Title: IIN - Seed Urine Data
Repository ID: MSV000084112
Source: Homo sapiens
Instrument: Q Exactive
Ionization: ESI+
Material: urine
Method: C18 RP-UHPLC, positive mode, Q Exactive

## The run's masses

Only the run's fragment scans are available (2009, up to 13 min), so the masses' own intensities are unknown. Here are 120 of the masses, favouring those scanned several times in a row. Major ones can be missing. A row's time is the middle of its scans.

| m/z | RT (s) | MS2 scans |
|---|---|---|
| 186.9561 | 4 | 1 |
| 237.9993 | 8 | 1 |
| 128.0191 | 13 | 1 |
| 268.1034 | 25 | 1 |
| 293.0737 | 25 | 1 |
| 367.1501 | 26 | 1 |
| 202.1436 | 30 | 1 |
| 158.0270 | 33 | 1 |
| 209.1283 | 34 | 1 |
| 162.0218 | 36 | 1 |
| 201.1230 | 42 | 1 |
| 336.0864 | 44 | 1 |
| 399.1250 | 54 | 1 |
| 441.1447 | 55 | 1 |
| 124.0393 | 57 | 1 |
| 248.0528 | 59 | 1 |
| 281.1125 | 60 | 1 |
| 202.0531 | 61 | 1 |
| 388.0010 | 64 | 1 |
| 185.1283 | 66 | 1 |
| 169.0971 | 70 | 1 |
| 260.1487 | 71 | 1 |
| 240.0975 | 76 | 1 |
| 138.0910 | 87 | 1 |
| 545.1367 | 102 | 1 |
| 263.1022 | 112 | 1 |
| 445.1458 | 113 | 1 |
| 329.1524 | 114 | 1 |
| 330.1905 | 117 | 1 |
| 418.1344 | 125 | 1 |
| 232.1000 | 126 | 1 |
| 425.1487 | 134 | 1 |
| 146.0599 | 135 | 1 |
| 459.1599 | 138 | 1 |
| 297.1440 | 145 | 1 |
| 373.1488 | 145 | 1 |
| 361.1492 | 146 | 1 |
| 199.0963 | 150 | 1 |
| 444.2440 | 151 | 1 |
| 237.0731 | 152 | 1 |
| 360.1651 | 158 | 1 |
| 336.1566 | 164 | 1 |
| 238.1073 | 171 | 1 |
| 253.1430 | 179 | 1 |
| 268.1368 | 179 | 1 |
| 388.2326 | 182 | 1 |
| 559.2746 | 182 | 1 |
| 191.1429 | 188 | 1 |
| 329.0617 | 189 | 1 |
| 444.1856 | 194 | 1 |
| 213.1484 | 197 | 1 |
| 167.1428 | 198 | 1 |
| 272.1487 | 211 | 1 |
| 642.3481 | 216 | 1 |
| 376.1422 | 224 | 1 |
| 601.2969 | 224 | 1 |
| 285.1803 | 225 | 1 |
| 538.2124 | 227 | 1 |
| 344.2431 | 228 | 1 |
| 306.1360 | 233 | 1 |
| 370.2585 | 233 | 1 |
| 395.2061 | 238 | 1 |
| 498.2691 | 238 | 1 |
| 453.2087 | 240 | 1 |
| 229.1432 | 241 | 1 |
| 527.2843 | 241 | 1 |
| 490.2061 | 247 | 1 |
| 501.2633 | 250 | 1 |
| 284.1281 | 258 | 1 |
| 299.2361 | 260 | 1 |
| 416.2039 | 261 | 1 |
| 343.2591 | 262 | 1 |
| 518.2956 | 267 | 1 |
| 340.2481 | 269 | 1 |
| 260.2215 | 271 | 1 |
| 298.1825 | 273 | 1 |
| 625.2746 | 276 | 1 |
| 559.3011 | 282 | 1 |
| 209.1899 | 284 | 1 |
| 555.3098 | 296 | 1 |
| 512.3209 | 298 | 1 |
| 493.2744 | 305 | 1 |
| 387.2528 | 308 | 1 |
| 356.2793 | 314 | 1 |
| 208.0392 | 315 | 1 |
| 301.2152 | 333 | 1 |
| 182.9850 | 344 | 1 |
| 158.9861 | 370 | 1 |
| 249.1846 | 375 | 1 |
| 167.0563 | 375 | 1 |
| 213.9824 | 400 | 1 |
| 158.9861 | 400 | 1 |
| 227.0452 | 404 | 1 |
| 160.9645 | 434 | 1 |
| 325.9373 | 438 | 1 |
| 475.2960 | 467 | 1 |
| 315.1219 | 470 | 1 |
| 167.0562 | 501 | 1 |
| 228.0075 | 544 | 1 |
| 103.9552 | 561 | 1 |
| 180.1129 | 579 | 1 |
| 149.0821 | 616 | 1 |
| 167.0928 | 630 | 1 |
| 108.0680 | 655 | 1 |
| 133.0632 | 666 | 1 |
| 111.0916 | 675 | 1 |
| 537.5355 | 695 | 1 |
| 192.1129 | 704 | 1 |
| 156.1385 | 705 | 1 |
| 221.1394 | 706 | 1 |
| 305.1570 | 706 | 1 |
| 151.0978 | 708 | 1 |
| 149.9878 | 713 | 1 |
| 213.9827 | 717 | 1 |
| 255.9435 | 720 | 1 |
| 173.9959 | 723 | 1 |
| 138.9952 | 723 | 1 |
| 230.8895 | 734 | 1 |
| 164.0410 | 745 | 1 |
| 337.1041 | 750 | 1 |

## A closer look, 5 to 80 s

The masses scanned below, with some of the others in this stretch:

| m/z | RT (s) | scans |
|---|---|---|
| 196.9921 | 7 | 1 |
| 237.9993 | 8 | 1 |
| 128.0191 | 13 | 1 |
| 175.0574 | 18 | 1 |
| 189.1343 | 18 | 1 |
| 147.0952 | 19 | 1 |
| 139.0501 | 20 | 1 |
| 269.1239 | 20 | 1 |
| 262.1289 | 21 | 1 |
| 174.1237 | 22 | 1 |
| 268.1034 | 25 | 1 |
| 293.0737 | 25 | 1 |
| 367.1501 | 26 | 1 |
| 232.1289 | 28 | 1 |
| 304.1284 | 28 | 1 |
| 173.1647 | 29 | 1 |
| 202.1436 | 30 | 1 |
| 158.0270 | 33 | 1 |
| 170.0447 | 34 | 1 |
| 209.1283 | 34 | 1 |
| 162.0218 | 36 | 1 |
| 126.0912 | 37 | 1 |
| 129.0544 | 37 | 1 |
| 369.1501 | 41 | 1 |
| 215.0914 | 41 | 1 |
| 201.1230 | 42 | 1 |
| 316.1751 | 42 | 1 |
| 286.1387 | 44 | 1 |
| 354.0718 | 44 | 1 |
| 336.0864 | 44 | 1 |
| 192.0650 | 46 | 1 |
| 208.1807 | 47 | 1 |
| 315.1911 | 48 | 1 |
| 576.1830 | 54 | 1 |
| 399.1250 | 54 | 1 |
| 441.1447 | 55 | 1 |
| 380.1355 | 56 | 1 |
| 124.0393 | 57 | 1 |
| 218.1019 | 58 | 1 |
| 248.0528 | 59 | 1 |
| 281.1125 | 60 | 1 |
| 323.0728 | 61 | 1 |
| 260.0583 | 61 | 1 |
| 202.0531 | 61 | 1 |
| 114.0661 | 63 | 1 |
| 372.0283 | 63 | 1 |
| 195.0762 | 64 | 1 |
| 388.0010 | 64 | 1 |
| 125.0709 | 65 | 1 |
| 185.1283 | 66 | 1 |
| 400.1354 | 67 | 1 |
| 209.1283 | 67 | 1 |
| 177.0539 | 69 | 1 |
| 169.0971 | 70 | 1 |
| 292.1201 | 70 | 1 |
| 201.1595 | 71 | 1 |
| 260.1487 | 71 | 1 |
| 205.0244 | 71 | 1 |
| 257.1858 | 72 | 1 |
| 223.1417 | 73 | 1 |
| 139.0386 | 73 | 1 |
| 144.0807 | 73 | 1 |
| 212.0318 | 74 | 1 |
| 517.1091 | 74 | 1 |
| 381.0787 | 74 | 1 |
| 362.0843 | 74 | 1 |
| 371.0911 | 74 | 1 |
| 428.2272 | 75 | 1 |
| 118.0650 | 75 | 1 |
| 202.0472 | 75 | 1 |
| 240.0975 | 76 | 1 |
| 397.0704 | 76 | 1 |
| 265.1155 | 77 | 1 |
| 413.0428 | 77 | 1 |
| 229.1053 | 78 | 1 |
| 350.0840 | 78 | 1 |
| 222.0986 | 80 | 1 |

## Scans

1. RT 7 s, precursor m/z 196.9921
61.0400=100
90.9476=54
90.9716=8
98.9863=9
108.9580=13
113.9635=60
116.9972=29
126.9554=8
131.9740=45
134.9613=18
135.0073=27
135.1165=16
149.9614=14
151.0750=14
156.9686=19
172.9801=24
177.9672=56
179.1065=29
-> Unassigned.

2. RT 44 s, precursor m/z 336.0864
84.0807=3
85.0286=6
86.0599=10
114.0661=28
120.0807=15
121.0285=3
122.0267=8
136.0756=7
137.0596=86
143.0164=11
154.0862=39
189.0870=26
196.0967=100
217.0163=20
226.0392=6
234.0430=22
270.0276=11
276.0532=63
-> Low-mass fragments fit 154.0862 C8H12NO2+, 136.0756 C8H10NO+, 120.0807 C8H10N+, 114.0661 C4H8N3O+, 86.0599 C4H8NO+. Candidate ion formulas, none certain: C11H18N3O7S+ 0.12.

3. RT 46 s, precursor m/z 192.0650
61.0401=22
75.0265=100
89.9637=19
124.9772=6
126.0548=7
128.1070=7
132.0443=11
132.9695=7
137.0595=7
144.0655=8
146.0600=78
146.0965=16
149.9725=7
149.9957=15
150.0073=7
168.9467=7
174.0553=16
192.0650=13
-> Precursor loses H2O to 174.0553, CH2O2 to 146.0600, C2H4O2 to 132.0443. C10H10NO3+; most likely C10H9NO3 as [M+H]+. No structure assigned.

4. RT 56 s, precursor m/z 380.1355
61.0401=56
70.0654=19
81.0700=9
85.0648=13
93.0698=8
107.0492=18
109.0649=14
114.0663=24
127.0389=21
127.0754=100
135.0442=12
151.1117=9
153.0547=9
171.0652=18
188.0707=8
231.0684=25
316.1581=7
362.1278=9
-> Low-mass fragments fit 127.0754 C7H11O2+, 127.0389 C6H7O3+, 114.0663 C4H8N3O+, 107.0492 C7H7O+, 70.0654 C4H8N+. Often a marker: 70.0654 (proline immonium); isomers are possible. Candidate ion formulas, none certain: C19H18N5O4+ 0.18.

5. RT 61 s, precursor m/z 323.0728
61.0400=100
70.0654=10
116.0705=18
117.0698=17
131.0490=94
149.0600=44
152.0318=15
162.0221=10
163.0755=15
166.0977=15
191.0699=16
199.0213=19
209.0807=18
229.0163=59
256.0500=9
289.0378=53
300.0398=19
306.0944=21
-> Low-mass fragments fit 117.0698 C9H9+, 116.0705 C5H10NO2+, 70.0654 C4H8N+.

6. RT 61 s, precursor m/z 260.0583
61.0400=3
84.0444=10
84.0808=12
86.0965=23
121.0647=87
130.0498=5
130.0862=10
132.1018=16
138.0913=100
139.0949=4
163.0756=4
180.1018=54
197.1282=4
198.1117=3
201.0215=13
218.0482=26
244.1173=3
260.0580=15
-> Precursor loses C2H2O to 218.0482, SO3 to 180.1018. Assigned product ions: 138.0913 C8H12NO+, 121.0647 C8H9O+. [M+H]+ of C10H13NO5S, probably [4-(2-acetamidoethyl)phenyl] hydrogen sulfate, CC(=O)NCCc1ccc(OS(=O)(=O)O)cc1.
Possible structures for C10H13NO5S [M+H]+ (probability): [4-(2-acetamidoethyl)phenyl] hydrogen sulfate, CC(=O)NCCc1ccc(OS(=O)(=O)O)cc1: 0.73; not listed: 0.27

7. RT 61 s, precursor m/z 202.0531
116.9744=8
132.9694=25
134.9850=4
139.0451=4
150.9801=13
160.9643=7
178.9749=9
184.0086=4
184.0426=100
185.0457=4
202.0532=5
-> Precursor loses H2O to 184.0426. Tentative composition C8H12NO3S+. Another ion of the same compound would help confirm this.

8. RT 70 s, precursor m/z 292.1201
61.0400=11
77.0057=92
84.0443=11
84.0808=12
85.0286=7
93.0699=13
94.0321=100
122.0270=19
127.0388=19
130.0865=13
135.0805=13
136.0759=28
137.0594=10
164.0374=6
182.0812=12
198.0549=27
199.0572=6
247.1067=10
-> Low-mass fragments fit 136.0759 C8H10NO+, 135.0805 C9H11O+, 130.0865 C6H12NO2+, 127.0388 C6H7O3+, 93.0699 C7H9+. Often a marker: 136.0759 (tyrosine immonium); isomers are possible. Candidate ion formulas, none certain: C12H22NO5S+ 0.42.

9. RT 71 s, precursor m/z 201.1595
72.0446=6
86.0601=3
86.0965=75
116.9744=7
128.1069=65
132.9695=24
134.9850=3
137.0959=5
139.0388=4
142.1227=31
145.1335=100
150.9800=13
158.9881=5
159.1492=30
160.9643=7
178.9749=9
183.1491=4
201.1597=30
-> Fragments: 145.1335 C7H17N2O+, 142.1227 C8H16NO+, 128.1069 C7H14NO+, 86.0965 C5H12N+. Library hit: N(CCCCCNC(C)=O)C(=O)CC; C10H20N2O2; [M+H]+.

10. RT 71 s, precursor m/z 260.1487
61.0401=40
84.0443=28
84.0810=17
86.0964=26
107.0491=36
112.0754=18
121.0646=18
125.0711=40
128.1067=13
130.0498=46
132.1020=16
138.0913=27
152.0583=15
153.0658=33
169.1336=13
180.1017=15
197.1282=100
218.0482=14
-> Precursor loses C5H8O4 to 128.1067. Tentative composition C12H22NO5+. This scan alone may not settle the call.

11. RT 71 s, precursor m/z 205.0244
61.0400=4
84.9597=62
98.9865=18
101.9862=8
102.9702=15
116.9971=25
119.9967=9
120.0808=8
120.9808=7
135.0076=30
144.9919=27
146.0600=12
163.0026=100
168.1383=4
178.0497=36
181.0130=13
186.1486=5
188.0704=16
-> Likely calcium adduct ion: CaC3H9N4O4+.

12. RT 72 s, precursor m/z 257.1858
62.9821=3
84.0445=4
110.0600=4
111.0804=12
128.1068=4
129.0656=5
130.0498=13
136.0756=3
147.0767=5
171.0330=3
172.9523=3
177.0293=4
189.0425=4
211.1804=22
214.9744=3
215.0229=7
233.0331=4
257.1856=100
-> Precursor loses CH2O2 to 211.1804. C13H25N2O3+; most likely C13H24N2O3 as [M+H]+. No structure assigned. Likely class: Carboxylic acids and derivatives. This scan alone may not settle the call.
Possible structures for C13H24N2O3 [M+H]+ (probability): 2-amino-6-(cyclohexanecarbonylamino)hexanoic acid, NC(CCCCNC(=O)C1CCCCC1)C(=O)O: 0.12; CCCCC=CC(=O)NC(CCCCN)C(=O)O (in silico): 0.08; not listed: 0.80

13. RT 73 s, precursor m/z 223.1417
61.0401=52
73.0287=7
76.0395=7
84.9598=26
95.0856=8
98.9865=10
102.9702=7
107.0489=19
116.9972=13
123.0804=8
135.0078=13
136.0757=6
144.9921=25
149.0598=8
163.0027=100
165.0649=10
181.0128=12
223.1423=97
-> Elutes with scan 9, and the two masses fit one molecule, C10H20N2O2, as [M+H]+ there and [M+Na]+ here. The ion is then C10H20N2NaO2+.

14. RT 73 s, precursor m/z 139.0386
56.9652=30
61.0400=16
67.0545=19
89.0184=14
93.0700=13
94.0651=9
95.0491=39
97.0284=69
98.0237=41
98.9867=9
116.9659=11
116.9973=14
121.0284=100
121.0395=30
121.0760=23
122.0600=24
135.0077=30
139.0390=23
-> Precursor loses H2O to 121.0284, C2H2O to 97.0284, CO2 to 95.0491. Fragment formulas: 121.0284 C7H5O2+, 97.0284 C5H5O2+. C7H7O3+; most likely C7H6O3 as [M+H]+. No structure assigned.

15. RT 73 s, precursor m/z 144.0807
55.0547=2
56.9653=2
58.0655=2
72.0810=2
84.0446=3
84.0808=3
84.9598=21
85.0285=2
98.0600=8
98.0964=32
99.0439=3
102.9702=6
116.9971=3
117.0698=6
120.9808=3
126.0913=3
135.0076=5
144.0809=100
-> Precursor loses HCN to 117.0698. Peaks explained: 117.0698 C9H9+, 55.0547 C4H7+. Tentative composition C10H10N+.

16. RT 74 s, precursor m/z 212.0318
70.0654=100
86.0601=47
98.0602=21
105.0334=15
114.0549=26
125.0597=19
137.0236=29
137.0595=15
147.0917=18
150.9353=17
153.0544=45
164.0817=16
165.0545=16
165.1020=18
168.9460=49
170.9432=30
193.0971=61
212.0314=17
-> The ion is C10H7NNaO3+. Another ion of the same compound would help confirm this.

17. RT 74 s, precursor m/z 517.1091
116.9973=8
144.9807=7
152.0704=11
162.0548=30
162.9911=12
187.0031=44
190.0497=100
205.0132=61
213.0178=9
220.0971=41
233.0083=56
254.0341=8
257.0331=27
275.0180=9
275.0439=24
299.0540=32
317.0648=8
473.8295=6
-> Low-mass fragments fit 152.0704 C8H10NO2+.

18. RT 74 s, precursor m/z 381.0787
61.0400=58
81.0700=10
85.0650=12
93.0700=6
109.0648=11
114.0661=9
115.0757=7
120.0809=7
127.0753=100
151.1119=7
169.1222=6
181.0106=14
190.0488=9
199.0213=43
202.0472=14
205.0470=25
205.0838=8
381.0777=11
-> Precursor loses C6H8O6 to 205.0470. Low-mass fragments fit 127.0753 C7H11O2+, 114.0661 C4H8N3O+, 109.0648 C7H9O+, 85.0650 C5H9O+, 81.0700 C6H9+. Candidate ion formulas, none certain: C13H13N6O8+ 0.08.

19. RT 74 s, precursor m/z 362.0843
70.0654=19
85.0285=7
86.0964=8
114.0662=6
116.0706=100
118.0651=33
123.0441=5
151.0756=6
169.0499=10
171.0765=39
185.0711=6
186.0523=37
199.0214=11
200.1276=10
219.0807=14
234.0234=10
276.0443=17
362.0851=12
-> Precursor loses C6H8O6 to 186.0523. C15H17NNaO8+; most likely C15H17NO8 as [M+Na]+. No structure assigned. This scan alone may not settle the call.

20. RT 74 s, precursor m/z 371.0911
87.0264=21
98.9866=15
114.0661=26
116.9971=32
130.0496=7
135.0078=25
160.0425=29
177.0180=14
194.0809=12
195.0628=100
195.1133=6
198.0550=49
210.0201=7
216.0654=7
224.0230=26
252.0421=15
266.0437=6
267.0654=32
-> Low-mass fragments fit 130.0496 C5H8NO3+, 114.0661 C4H8N3O+.

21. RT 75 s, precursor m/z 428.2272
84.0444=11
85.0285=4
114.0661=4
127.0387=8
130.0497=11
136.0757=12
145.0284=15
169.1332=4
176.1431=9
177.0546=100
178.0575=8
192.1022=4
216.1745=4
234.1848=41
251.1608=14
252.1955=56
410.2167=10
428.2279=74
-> Precursor loses C6H8O6 to 252.1955. Low-mass fragments fit 136.0757 C8H10NO+, 130.0497 C5H8NO3+, 127.0387 C6H7O3+, 84.0444 C4H6NO+.

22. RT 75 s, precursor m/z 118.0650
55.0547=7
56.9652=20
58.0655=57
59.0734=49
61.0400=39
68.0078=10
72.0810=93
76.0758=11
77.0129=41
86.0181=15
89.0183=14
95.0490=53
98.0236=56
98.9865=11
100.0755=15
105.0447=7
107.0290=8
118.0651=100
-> Tentative composition C8H8N+.

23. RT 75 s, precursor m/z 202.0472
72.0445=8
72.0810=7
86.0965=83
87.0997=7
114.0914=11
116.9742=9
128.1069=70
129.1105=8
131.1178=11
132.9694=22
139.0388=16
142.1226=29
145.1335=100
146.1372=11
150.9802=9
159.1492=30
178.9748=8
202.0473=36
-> Tentative composition C9H9NNaO3+. Another ion of the same compound would help confirm this. Much of the strong signal is not assigned to this ion.

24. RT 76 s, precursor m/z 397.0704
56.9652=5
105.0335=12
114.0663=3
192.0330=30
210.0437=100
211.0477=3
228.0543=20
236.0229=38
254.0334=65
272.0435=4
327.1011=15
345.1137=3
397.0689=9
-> Candidate ion formulas, none certain: C16H17N2O8S+ 0.30.

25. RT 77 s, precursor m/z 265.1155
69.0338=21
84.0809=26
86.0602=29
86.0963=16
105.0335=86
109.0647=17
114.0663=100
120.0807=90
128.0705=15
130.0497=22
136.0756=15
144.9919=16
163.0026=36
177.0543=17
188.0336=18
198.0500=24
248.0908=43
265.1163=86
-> C11H18N2NaO4+; most likely C11H18N2O4 as [M+Na]+. No structure assigned. This scan alone may not settle the call.

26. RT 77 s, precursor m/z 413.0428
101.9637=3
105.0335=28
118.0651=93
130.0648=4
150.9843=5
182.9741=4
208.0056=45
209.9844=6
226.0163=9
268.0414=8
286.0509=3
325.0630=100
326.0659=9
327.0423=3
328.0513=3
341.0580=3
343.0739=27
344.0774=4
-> Likely iron adduct ion: FeC18H17N2O6+.

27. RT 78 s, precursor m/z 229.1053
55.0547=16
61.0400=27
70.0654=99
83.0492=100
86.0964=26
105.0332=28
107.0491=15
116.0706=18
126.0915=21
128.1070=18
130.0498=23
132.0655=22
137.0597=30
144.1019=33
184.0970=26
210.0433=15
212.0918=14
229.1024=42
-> Low-mass fragments fit 126.0915 C7H12NO+, 86.0964 C5H12N+, 83.0492 C5H7O+, 70.0654 C4H8N+, 55.0547 C4H7+. Often a marker: 86.0964 (leucine or isoleucine immonium), 70.0654 (proline immonium); isomers are possible.

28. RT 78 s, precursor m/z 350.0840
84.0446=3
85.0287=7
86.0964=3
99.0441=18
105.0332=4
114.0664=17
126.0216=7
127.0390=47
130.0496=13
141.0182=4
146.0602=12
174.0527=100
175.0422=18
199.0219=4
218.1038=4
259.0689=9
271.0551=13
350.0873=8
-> Precursor loses C6H8O6 to 174.0527. Assigned product ions: 174.0527 C8H9NNaO2+, 127.0390 C6H7O3+, 99.0441 C5H7O2+. Tentatively Acetaminophen glucuronide, CC(=O)Nc1ccc(OC2OC(C(=O)O)C(O)C(O)C2O)cc1 or a related isomer (C14H17NO8, [M+Na]+).

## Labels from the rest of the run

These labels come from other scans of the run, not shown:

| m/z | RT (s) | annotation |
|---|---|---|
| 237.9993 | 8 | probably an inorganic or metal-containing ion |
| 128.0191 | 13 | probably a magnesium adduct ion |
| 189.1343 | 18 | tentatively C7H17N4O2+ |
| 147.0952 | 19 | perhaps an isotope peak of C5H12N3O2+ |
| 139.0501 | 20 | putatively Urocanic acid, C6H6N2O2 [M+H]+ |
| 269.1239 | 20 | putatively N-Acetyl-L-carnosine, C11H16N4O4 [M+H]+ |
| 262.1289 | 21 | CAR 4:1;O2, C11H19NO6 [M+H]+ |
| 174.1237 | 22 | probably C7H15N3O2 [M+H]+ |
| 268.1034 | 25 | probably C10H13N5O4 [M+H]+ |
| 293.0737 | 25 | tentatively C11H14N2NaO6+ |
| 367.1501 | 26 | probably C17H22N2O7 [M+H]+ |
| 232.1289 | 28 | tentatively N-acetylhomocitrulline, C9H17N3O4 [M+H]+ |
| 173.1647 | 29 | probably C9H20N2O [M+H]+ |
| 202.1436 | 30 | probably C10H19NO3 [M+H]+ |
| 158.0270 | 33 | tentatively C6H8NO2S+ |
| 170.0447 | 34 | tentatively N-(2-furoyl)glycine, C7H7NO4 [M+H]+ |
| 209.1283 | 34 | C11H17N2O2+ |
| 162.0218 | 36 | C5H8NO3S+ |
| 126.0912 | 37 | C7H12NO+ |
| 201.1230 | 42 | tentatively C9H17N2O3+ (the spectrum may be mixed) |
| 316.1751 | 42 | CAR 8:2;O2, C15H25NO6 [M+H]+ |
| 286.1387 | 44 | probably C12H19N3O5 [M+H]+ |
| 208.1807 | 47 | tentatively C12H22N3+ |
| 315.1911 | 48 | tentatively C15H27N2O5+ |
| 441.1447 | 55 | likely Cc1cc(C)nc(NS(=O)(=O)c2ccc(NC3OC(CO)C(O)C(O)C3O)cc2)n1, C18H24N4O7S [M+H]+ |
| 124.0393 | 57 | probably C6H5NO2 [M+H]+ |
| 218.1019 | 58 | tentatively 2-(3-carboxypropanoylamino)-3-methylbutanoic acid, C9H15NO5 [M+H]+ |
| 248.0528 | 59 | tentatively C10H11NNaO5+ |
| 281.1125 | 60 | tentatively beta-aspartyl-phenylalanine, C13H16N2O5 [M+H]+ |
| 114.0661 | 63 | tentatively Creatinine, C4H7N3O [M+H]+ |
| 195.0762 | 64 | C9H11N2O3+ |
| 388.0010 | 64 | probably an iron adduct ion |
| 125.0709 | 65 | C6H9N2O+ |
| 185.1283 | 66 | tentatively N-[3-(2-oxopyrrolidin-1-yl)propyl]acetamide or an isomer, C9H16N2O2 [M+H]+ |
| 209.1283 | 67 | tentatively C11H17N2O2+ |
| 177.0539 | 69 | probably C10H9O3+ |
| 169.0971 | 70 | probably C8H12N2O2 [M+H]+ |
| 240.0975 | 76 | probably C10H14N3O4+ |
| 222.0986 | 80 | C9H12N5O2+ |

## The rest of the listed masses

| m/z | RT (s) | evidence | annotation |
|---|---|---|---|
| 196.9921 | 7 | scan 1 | unknown |
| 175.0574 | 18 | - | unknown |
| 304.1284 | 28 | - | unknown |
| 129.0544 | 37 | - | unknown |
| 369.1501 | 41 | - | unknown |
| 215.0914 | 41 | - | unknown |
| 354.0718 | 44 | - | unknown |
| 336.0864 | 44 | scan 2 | unknown |
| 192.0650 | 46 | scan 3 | probably C10H9NO3 [M+H]+ |
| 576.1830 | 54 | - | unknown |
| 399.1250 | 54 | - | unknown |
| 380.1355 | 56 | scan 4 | unknown |
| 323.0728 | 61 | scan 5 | unknown |
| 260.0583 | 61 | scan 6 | likely [4-(2-acetamidoethyl)phenyl] hydrogen sulfate, C10H13NO5S [M+H]+ |
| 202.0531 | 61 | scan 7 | tentatively C8H12NO3S+ |
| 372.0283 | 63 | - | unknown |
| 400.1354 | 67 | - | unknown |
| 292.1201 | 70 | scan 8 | unknown |
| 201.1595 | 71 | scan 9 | putatively CCC(=O)NCCCCCNC(C)=O, C10H20N2O2 [M+H]+ |
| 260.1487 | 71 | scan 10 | tentatively C12H22NO5+ |
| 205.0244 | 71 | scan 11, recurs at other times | probably a calcium adduct ion (perhaps background, or a peak's tail) |
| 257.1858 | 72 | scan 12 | probably C13H24N2O3 [M+H]+ |
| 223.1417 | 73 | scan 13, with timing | probably [M+Na]+ of the molecule that gives 201.1595 (putatively CCC(=O)NCCCCCNC(C)=O) |
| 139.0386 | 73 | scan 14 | probably C7H6O3 [M+H]+ |
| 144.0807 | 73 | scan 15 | tentatively C10H10N+ |
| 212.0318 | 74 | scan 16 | probably C10H7NNaO3+ |
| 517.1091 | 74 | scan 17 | unknown |
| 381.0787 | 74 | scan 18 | unknown |
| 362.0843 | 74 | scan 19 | probably C15H17NO8 [M+Na]+ |
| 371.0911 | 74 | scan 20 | unknown |
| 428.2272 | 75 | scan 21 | unknown |
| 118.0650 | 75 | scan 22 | tentatively C8H8N+ |
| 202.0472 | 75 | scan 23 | tentatively C9H9NNaO3+ (the spectrum may be mixed) |
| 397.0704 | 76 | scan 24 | unknown |
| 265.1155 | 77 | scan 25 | probably C11H18N2O4 [M+Na]+ |
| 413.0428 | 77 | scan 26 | probably an iron adduct ion |
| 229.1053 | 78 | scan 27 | unknown |
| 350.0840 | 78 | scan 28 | tentatively Acetaminophen glucuronide or an isomer, C14H17NO8 [M+Na]+ |

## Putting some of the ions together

- At 71 s, 2 masses probably come from one molecule, putatively CCC(=O)NCCCCCNC(C)=O (C10H20N2O2): 201.1595 [M+H]+ and 223.1417 [M+Na]+.